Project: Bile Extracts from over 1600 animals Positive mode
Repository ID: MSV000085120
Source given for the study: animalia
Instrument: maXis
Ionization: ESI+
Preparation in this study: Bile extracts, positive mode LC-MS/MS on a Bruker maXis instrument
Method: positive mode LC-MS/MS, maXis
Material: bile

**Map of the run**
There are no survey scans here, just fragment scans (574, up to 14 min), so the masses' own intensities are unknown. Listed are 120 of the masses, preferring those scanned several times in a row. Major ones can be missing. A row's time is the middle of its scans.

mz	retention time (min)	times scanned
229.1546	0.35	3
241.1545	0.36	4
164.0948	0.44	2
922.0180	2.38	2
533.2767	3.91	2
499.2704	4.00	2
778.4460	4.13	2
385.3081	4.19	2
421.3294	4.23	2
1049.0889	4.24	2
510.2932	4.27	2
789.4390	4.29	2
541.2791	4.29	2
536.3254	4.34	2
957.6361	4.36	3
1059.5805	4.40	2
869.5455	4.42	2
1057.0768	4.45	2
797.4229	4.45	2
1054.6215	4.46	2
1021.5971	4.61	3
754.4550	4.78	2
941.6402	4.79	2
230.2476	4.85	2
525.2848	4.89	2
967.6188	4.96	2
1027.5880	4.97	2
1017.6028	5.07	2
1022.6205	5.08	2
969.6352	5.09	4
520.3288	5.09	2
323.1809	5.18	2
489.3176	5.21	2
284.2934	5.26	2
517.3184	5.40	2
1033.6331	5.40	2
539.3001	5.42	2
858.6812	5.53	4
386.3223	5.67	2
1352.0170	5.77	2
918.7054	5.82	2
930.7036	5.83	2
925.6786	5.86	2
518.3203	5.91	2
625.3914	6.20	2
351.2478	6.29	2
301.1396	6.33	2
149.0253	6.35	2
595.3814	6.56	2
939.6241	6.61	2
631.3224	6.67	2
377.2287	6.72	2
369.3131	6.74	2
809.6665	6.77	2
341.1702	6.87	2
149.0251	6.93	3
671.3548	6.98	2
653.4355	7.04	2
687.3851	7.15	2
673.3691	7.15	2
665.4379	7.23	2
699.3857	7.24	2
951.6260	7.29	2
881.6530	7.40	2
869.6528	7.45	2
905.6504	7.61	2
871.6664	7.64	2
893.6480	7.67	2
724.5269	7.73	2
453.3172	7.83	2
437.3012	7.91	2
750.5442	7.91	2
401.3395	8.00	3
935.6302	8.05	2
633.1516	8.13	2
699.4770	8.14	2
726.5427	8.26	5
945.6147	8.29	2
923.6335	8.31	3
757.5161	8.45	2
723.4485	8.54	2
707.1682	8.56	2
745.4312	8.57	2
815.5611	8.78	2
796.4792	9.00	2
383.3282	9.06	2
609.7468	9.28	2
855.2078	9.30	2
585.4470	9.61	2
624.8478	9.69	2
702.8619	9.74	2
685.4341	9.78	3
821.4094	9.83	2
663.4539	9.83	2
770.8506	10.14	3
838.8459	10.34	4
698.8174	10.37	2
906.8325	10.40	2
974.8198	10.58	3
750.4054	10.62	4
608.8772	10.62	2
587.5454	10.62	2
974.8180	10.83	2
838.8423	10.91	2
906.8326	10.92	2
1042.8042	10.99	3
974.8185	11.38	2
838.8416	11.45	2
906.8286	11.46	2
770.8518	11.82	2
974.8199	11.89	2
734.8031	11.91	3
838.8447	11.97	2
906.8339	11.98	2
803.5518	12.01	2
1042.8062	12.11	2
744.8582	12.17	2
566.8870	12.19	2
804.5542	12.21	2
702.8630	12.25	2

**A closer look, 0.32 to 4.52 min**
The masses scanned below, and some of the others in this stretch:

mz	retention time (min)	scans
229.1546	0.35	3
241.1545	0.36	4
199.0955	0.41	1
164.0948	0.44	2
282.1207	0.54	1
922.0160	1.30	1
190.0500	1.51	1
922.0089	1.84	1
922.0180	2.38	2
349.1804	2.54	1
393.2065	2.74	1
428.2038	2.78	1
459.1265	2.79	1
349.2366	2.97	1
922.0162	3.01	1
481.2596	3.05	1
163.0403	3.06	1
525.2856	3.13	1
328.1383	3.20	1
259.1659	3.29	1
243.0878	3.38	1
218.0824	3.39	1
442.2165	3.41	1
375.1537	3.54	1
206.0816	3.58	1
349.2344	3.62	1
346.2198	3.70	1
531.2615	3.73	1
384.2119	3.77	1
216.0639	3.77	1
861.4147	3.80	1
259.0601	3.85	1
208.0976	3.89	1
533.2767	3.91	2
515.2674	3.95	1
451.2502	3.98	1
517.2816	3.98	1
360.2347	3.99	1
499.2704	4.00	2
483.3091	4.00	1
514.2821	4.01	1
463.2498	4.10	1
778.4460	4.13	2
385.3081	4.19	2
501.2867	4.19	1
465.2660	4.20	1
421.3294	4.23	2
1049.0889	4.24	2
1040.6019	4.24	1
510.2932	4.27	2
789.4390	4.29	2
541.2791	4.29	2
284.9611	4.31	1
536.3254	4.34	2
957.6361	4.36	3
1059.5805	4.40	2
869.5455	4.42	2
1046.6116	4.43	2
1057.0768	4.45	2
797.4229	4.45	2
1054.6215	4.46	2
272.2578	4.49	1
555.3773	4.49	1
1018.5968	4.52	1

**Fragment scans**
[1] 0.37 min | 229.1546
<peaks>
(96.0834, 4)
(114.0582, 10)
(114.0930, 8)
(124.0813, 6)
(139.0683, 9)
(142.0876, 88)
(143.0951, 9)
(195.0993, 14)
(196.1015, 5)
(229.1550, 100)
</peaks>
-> The ion is C11H21N2O3+. A better scan would help confirm this.

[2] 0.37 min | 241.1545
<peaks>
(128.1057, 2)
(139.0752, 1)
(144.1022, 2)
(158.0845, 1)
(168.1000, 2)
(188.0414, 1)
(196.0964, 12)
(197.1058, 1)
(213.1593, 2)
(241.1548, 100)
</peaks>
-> Ion formula probably C12H21N2O3+. Estimated probability 0.52.
Annotated peaks: 128.1057: C7H14NO+; 139.0752: C8H11O2+; 144.1022: C7H14NO2+ loss of C5H7NO; 168.1000: C9H14NO2+ loss of C3H7NO; 196.0964: C10H14NO3+ loss of C2H7N; 213.1593: C11H21N2O2+ loss of CO; 241.1548: C12H21N2O3+ precursor

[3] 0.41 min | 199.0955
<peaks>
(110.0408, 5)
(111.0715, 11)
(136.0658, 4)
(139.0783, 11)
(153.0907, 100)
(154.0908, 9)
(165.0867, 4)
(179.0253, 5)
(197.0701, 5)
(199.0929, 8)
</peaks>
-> Ion formula probably C10H15O4+. Estimated probability 0.75.
Annotated peaks: 153.0907: C9H13O2+ loss of CH2O2
Ranked candidates for C10H14O4 [M+H]+: 4-formyloxybicyclo[2.2.2]octane-1-carboxylic acid, O=COC12CCC(C(=O)O)(CC1)CC2: 0.05; 4-butyl-4-prop-2-ynoxy-1,3-dioxolan-2-one, C#CCOC1(CCCC)COC(=O)O1: 0.05; not listed: 0.90

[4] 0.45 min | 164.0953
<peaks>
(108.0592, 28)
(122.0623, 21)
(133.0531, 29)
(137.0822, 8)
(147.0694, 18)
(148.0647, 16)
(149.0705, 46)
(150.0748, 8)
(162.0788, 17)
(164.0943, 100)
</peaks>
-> Mass differences fit NH3 to 147.0694, CH5N to 133.0531.

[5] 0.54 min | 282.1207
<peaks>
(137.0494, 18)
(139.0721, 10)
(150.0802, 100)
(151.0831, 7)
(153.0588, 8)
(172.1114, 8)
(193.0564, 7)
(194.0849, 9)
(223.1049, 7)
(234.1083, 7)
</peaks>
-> The ion is C11H16N5O4+. A better scan would help confirm this.

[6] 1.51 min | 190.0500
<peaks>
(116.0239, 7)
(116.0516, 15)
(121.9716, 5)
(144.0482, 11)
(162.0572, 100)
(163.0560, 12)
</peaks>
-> The ion is C10H8NO3+. A better scan would help confirm this.

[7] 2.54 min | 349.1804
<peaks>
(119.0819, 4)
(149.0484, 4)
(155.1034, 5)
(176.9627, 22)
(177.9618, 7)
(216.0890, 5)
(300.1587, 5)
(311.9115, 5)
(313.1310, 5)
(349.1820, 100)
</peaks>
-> Ion formula probably C14H30NaO8+. Another ion of the same compound would help confirm this.

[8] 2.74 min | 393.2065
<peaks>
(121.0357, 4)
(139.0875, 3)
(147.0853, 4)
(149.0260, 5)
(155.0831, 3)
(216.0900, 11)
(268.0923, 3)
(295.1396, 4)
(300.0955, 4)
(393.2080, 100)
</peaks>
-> Ion formula probably C16H34NaO9+. Another ion of the same compound would help confirm this.

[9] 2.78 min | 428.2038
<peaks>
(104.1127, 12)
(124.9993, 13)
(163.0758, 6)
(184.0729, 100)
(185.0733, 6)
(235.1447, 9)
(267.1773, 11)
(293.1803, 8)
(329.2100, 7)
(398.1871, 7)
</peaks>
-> Probably LPC 9:1;O2, C17H34NO9P, as [M+H]+. A better scan would help confirm this. Estimated probability 0.72.
Annotated peaks: 124.9993: C2H6O4P+; 163.0758: C10H11O2+; 184.0729: C5H15NO4P+; 235.1447: C11H24O3P+; 267.1773: C12H27O6+; 329.2100: C14H34O6P+ loss of C3HNO3

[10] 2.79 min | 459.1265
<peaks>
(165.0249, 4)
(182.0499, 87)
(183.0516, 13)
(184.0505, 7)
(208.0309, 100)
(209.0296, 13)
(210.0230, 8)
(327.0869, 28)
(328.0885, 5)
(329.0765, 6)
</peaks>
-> Likely CSc1nc(NC(=O)NC(C(=O)O)C(C)O)c2ncn(C3OC(CO)C(O)C3O)c2n1 (C16H22N6O8S, [M+H]+). Estimated probability 0.72.
Annotated peaks: 182.0499: C6H8N5S+; 327.0869: C11H15N6O4S+ from *n1cnc2c(NC(=O)NC(C(=O)O)C(C)O)nc(SC)nc21
Ranked candidates for C16H22N6O8S [M+H]+: CSc1nc(NC(=O)NC(C(=O)O)C(C)O)c2ncn(C3OC(CO)C(O)C3O)c2n1: 0.72; not listed: 0.28

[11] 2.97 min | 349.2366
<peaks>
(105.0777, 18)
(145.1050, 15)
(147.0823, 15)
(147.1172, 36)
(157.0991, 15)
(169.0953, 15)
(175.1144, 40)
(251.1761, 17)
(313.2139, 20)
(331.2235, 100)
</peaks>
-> The ion is C21H33O4+. Some main peaks are unassigned, so the spectrum may be mixed.

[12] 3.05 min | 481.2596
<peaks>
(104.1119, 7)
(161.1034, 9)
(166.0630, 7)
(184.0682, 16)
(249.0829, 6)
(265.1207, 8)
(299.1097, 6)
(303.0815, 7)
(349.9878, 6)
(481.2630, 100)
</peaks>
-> Ion formula probably C20H42NaO11+. Another ion of the same compound would help confirm this.

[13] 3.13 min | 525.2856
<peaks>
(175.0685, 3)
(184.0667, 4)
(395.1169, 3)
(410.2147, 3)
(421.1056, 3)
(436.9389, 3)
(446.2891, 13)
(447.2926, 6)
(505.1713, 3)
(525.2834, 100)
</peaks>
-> Ion formula probably C22H46NaO12+. Another ion of the same compound would help confirm this.

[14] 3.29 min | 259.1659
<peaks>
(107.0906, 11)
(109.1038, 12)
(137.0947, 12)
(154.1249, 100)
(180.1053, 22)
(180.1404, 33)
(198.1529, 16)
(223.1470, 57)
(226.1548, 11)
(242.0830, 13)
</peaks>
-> The ion is C12H23N2O4+. A better scan would help confirm this. Some main peaks are unassigned, so the spectrum may be mixed.

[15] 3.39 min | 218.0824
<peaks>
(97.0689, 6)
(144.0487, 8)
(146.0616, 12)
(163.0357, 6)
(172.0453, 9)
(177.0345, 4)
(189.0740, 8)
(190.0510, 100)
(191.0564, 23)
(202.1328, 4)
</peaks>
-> Mass differences fit C2H4 to 190.0510. Candidate ion formulas, none certain: C12H12NO3+, score 0.51. The first would be C12H11NO3 as [M+H]+.

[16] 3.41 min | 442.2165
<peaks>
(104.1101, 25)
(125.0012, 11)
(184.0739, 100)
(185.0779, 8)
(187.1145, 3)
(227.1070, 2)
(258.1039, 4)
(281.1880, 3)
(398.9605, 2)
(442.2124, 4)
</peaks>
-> Ion formula probably C18H37NO9P+. Estimated probability 0.69. Likely class: Glycerophospholipids.
Annotated peaks: 125.0012: C2H6O4P+
Ranked candidates for C18H36NO9P [M+H]+: CC(=O)OC(COCCCCCCCC(=O)O)COP(=O)([O-])OCC[N+](C)(C)C: 0.13; not listed: 0.87

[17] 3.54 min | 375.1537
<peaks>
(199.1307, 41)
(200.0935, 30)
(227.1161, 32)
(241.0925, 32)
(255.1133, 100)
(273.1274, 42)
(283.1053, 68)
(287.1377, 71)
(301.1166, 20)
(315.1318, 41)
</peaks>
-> C19H23N2O6+; most likely C19H22N2O6 as [M+H]+. No structure assigned. A better scan would help confirm this. Estimated probability 0.85.
Annotated peaks: 199.1307: C11H19O3+; 227.1161: C14H15N2O+; 255.1133: C15H15N2O2+; 283.1053: C16H15N2O3+ loss of C3H8O3; 287.1377: C16H19N2O3+ loss of C3H4O3; 301.1166: C16H17N2O4+ loss of C3H6O2; 315.1318: C17H19N2O4+ loss of C2H4O2
Ranked candidates for C19H22N2O6 [M+H]+: COC(=O)CCc1c(C=O)[nH]c(C=C2NC(=O)C(CCC(=O)O)=C2C)c1C (in silico): 0.07; Cc1c(C=O)[nH]c(Cc2[nH]c(C=O)c(C)c2CCC(=O)O)c1CCC(=O)O: 0.04; COC(=O)CCc1c(C=C2NC(=O)C(C)=C2CCC(=O)O)[nH]c(C=O)c1C (in silico): 0.03; not listed: 0.86

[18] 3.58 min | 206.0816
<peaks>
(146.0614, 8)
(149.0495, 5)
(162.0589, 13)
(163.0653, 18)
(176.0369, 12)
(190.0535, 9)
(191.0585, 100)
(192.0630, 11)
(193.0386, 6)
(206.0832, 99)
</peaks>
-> Candidate ion formulas, none certain: C11H12NO3+, score 0.52. The first would be C11H11NO3 as [M+H]+.

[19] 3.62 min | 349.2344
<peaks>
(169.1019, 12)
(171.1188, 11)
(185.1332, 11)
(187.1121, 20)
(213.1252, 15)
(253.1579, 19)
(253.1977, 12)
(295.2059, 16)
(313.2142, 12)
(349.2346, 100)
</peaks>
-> Ion formula probably C21H33O4+. A better scan would help confirm this.

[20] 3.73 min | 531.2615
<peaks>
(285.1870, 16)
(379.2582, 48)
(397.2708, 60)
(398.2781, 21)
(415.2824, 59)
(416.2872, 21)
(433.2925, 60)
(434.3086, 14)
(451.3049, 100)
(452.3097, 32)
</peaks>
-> Ion formula probably C26H43O9S+. Another ion of the same compound would help confirm this. Some main peaks are unassigned, so the spectrum may be mixed.

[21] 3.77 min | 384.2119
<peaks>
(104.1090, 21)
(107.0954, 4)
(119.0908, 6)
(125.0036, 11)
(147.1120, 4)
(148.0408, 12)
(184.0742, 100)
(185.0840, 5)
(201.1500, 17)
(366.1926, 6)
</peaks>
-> Probably LPC 8:0, C16H34NO7P, as [M+H]+. Estimated probability 0.74.
Annotated peaks: 201.1500: C11H21O3+

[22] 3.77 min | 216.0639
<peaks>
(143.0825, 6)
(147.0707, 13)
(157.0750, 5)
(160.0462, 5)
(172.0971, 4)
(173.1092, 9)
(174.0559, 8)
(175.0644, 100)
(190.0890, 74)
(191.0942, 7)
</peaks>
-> The ion is C10H11NNaO3+. Another ion of the same compound would help confirm this.

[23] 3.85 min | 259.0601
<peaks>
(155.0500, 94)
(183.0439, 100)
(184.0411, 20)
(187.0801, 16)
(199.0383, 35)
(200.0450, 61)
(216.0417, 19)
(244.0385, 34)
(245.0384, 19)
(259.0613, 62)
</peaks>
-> The ion is C14H11O5+. Estimated probability 0.98.
Annotated peaks: 155.0500: C11H7O+; 183.0439: C12H7O2+ loss of C2H4O3; 199.0383: C12H7O3+ loss of C2H4O2; 259.0613: C14H11O5+ precursor

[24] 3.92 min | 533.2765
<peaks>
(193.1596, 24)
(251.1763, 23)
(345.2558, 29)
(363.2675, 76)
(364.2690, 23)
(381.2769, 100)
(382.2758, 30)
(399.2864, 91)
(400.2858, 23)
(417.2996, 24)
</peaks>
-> The ion is C26H45O9S+.

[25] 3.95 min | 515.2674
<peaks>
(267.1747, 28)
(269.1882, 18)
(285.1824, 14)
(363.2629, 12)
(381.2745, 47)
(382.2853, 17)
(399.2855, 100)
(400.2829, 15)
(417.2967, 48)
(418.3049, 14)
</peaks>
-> Ion formula probably C26H43O8S+. Some main peaks are unassigned, so the spectrum may be mixed.

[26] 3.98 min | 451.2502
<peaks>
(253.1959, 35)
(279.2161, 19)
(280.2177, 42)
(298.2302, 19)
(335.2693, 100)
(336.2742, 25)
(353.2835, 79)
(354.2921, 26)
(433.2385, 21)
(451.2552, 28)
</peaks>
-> Mass differences fit H2O to 433.2385.

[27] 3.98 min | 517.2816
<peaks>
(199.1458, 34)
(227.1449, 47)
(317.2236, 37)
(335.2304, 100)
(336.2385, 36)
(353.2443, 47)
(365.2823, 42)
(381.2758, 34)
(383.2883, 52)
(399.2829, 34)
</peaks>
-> Ion formula probably C26H45O8S+. Another ion of the same compound would help confirm this. Estimated probability 0.88.
Annotated peaks: 199.1458: C15H19+; 317.2236: C24H29+; 353.2443: C24H33O2+

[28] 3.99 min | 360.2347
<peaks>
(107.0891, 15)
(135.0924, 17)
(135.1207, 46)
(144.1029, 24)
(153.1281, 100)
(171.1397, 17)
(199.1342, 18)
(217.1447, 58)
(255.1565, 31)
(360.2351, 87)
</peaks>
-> Small ions: 144.1029 C7H14NO2+.

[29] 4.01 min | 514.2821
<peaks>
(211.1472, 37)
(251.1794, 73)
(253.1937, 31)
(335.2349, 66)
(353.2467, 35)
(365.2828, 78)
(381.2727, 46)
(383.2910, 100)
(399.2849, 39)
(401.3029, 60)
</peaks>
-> Ion formula probably C26H44NO7S+. Estimated probability 0.88.
Annotated peaks: 211.1472: C16H19+; 251.1794: C19H23+; 253.1937: C19H25+; 335.2349: C24H31O+; 353.2467: C24H33O2+

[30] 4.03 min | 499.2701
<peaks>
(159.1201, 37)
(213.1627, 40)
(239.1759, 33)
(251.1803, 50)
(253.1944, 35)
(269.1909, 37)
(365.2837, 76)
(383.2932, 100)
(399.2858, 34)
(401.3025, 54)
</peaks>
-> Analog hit: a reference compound | CC(CCC(CCO)OS(=O)(=O)O)C1CCC2C3C(O)CC4CC(O)CCC4(C)C3CC(O)C12C | [M+H-H2O]+ | delta -2.0157 | -H2. That gives C26H43O7S+. The link is tentative.
Annotated peaks: 159.1201: C9H19S+; 213.1627: C16H21+; 253.1944: C19H25+; 365.2837: C23H41OS+; 401.3025: C26H41O3+ loss of H2O4S

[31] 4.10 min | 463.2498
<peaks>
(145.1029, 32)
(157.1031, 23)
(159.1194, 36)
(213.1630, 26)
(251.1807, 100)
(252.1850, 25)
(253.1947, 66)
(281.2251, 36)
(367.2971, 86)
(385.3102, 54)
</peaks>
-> Ion formula probably C26H39O5S+. Possibly formed in the source. Estimated probability 0.62.
Annotated peaks: 145.1029: C8H17S+; 157.1031: C9H17S+; 159.1194: C9H19S+; 213.1630: C16H21+; 253.1947: C19H25+; 281.2251: C21H29+; 367.2971: C26H39O+ loss of O4S

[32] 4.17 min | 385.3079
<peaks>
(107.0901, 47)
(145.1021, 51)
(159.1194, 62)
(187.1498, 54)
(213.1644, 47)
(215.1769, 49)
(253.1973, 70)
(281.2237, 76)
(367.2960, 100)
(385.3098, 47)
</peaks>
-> The ion is C26H41O2+. Possibly formed in the source.

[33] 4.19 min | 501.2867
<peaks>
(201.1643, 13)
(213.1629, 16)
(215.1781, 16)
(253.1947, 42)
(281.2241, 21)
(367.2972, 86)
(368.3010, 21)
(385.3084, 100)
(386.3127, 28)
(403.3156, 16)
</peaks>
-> The ion is C26H45O7S+. Some main peaks are unassigned, so the spectrum may be mixed.

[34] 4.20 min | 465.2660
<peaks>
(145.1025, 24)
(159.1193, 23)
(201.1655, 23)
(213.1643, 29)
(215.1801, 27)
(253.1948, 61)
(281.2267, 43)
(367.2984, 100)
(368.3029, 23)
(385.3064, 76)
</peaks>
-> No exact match. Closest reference: a known compound, CC(CCC(CCO)OS(=O)(=O)O)C1CCC2C3C(O)CC4CC(O)CCC4(C)C3CC(O)C12C ([M+H-2H2O]+ 483.2775), shifted by -18.0106 (-H2O). That gives C26H41O5S+. The formula is firmer than the structure.
Annotated peaks: 145.1025: C11H13+; 159.1193: C9H19S+; 201.1655: C12H25S+; 213.1643: C16H21+; 215.1801: C16H23+; 253.1948: C19H25+; 367.2984: C26H39O+ loss of H2O4S; 385.3064: C26H41O2+ loss of SO3

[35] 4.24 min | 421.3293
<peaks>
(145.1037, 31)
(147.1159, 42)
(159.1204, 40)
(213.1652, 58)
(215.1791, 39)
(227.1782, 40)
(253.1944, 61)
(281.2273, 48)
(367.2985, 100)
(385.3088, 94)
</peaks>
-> The ion is C26H45O4+.

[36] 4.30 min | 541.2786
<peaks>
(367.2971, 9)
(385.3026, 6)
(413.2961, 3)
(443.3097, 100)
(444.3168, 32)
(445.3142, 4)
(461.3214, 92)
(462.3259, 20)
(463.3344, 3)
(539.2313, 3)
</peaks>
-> [M+Na]+ of C26H46O8S; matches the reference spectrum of CC(CCC(CCO)OS(=O)(=O)O)C1CCC2C3C(O)CC4CC(O)CCC4(C)C3CC(O)C12C.
Annotated peaks: 443.3097: C26H44NaO4+ loss of H2O4S; 461.3214: C26H46NaO5+ loss of SO3

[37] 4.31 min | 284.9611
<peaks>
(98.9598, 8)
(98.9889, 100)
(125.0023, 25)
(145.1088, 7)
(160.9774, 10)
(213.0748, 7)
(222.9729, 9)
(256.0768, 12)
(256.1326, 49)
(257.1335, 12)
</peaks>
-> The ion is C6H13Cl3O4P+. Some main peaks are unassigned, so the spectrum may be mixed.

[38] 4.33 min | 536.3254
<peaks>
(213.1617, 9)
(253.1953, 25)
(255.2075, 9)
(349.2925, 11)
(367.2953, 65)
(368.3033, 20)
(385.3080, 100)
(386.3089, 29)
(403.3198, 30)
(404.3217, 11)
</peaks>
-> Elutes with scan 36, and the two masses fit one molecule, C26H46O8S, as [M+Na]+ there and [M+NH4]+ here. So this ion is probably C26H50NO8S+.

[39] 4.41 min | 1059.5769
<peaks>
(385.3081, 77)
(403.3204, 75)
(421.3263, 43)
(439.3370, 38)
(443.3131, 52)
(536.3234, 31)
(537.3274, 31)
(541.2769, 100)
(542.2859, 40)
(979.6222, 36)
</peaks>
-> The ion is C52H92NaO16S2+. Estimated probability 0.92. Likely class: Steroids and steroid derivatives. Another ion of the same compound would help confirm this.
Annotated peaks: 421.3263: C24H46NaO4+; 979.6222: C52H92NaO13S+ loss of SO3

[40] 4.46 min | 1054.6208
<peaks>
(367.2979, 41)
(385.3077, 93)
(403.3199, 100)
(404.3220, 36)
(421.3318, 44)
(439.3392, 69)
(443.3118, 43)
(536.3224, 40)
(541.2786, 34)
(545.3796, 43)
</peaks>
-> Likely CC(CCC(CCO)OS(=O)(=O)O)C1CCC2C3C(O)CC4CC(O)CCC4(C)C3CC(O)C12C or a close isomer (C26H46O8S, [2M+NH4]+). Estimated probability 0.85. Likely class: Steroids and steroid derivatives. Another ion of the same compound would help confirm this.
Annotated peaks: 367.2979: C26H39O+; 385.3077: C26H41O2+; 443.3118: C28H43O4+

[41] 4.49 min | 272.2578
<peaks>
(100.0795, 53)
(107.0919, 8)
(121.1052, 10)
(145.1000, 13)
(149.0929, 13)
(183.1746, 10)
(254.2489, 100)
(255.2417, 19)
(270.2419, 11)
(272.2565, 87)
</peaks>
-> C16H34NO2+; most likely C16H33NO2 as [M+H]+. No structure assigned. Estimated probability 0.75.
Annotated peaks: 183.1746: C12H23O+ loss of C4H11NO; 254.2489: C16H32NO+ loss of H2O; 272.2565: C16H34NO2+ precursor

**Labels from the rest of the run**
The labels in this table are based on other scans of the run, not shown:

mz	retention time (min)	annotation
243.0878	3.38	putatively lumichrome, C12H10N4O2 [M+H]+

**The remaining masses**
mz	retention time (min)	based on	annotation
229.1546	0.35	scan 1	probably C11H21N2O3+
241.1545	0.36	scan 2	tentatively C12H21N2O3+
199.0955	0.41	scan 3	tentatively C10H15O4+
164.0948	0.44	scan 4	unknown
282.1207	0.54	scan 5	probably C11H16N5O4+
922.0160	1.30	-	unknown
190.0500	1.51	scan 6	probably C10H8NO3+
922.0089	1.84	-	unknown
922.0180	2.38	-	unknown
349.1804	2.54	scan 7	tentatively C14H30NaO8+
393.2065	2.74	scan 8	tentatively C16H34NaO9+
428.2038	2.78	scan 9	likely LPC 9:1;O2, C17H34NO9P [M+H]+
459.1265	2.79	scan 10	likely CSc1nc(NC(=O)NC(C(=O)O)C(C)O)c2ncn(C3OC(CO)C(O)C3O)c2n1, C16H22N6O8S [M+H]+
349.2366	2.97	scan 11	probably C21H33O4+ (the spectrum may be mixed)
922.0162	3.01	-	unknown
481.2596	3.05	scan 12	tentatively C20H42NaO11+
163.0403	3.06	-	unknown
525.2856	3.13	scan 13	tentatively C22H46NaO12+
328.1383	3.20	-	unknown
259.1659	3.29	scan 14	probably C12H23N2O4+ (the spectrum may be mixed)
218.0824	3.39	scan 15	unknown
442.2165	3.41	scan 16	tentatively C18H37NO9P+
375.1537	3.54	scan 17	probably C19H22N2O6 [M+H]+
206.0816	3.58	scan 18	unknown
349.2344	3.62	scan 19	tentatively C21H33O4+
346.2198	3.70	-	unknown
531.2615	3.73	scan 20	tentatively C26H43O9S+ (the spectrum may be mixed)
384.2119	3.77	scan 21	likely LPC 8:0, C16H34NO7P [M+H]+, often an added standard
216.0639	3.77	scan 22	probably C10H11NNaO3+
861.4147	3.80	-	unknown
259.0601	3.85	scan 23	C14H11O5+
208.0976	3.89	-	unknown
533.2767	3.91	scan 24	probably C26H45O9S+
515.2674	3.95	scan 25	tentatively C26H43O8S+ (the spectrum may be mixed)
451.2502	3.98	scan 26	unknown
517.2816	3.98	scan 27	tentatively C26H45O8S+
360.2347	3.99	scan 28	unknown
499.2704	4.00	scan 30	C26H43O7S+
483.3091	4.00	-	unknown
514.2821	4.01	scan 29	tentatively C26H44NO7S+
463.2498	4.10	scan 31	tentatively C26H39O5S+
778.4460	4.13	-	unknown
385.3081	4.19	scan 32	probably C26H41O2+
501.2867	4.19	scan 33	probably C26H45O7S+ (the spectrum may be mixed)
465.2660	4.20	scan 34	C26H41O5S+
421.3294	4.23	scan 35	probably C26H45O4+
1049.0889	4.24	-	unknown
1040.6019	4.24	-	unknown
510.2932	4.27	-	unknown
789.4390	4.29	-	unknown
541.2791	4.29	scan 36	putatively CC(CCC(CCO)OS(=O)(=O)O)C1CCC2C3C(O)CC4CC(O)CCC4(C)C3CC(O)C12C, C26H46O8S [M+Na]+
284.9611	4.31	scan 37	probably C6H13Cl3O4P+ (the spectrum may be mixed)
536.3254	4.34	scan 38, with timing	probably [M+NH4]+ of the molecule that gives 541.2791 (C26H46O8S)
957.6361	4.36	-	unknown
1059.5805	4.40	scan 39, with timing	probably [2M+Na]+ of the molecule that gives 1054.6215 (C26H46O8S)
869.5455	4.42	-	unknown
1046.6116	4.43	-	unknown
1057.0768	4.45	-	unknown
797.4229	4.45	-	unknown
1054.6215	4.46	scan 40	likely CC(CCC(CCO)OS(=O)(=O)O)C1CCC2C3C(O)CC4CC(O)CCC4(C)C3CC(O)C12C or an isomer, C26H46O8S [2M+NH4]+
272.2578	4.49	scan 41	probably C16H33NO2 [M+H]+
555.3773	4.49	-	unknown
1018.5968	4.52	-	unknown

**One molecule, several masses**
- At 4.29 min, 2 masses probably come from one molecule, putatively CC(CCC(CCO)OS(=O)(=O)O)C1CCC2C3C(O)CC4CC(O)CCC4(C)C3CC(O)C12C (C26H46O8S): 541.2791 [M+Na]+ and 536.3254 [M+NH4]+.
- At 4.46 min, 2 masses probably come from one molecule, likely CC(CCC(CCO)OS(=O)(=O)O)C1CCC2C3C(O)CC4CC(O)CCC4(C)C3CC(O)C12C or an isomer (C26H46O8S): 1054.6215 [2M+NH4]+ and 1059.5805 [2M+Na]+.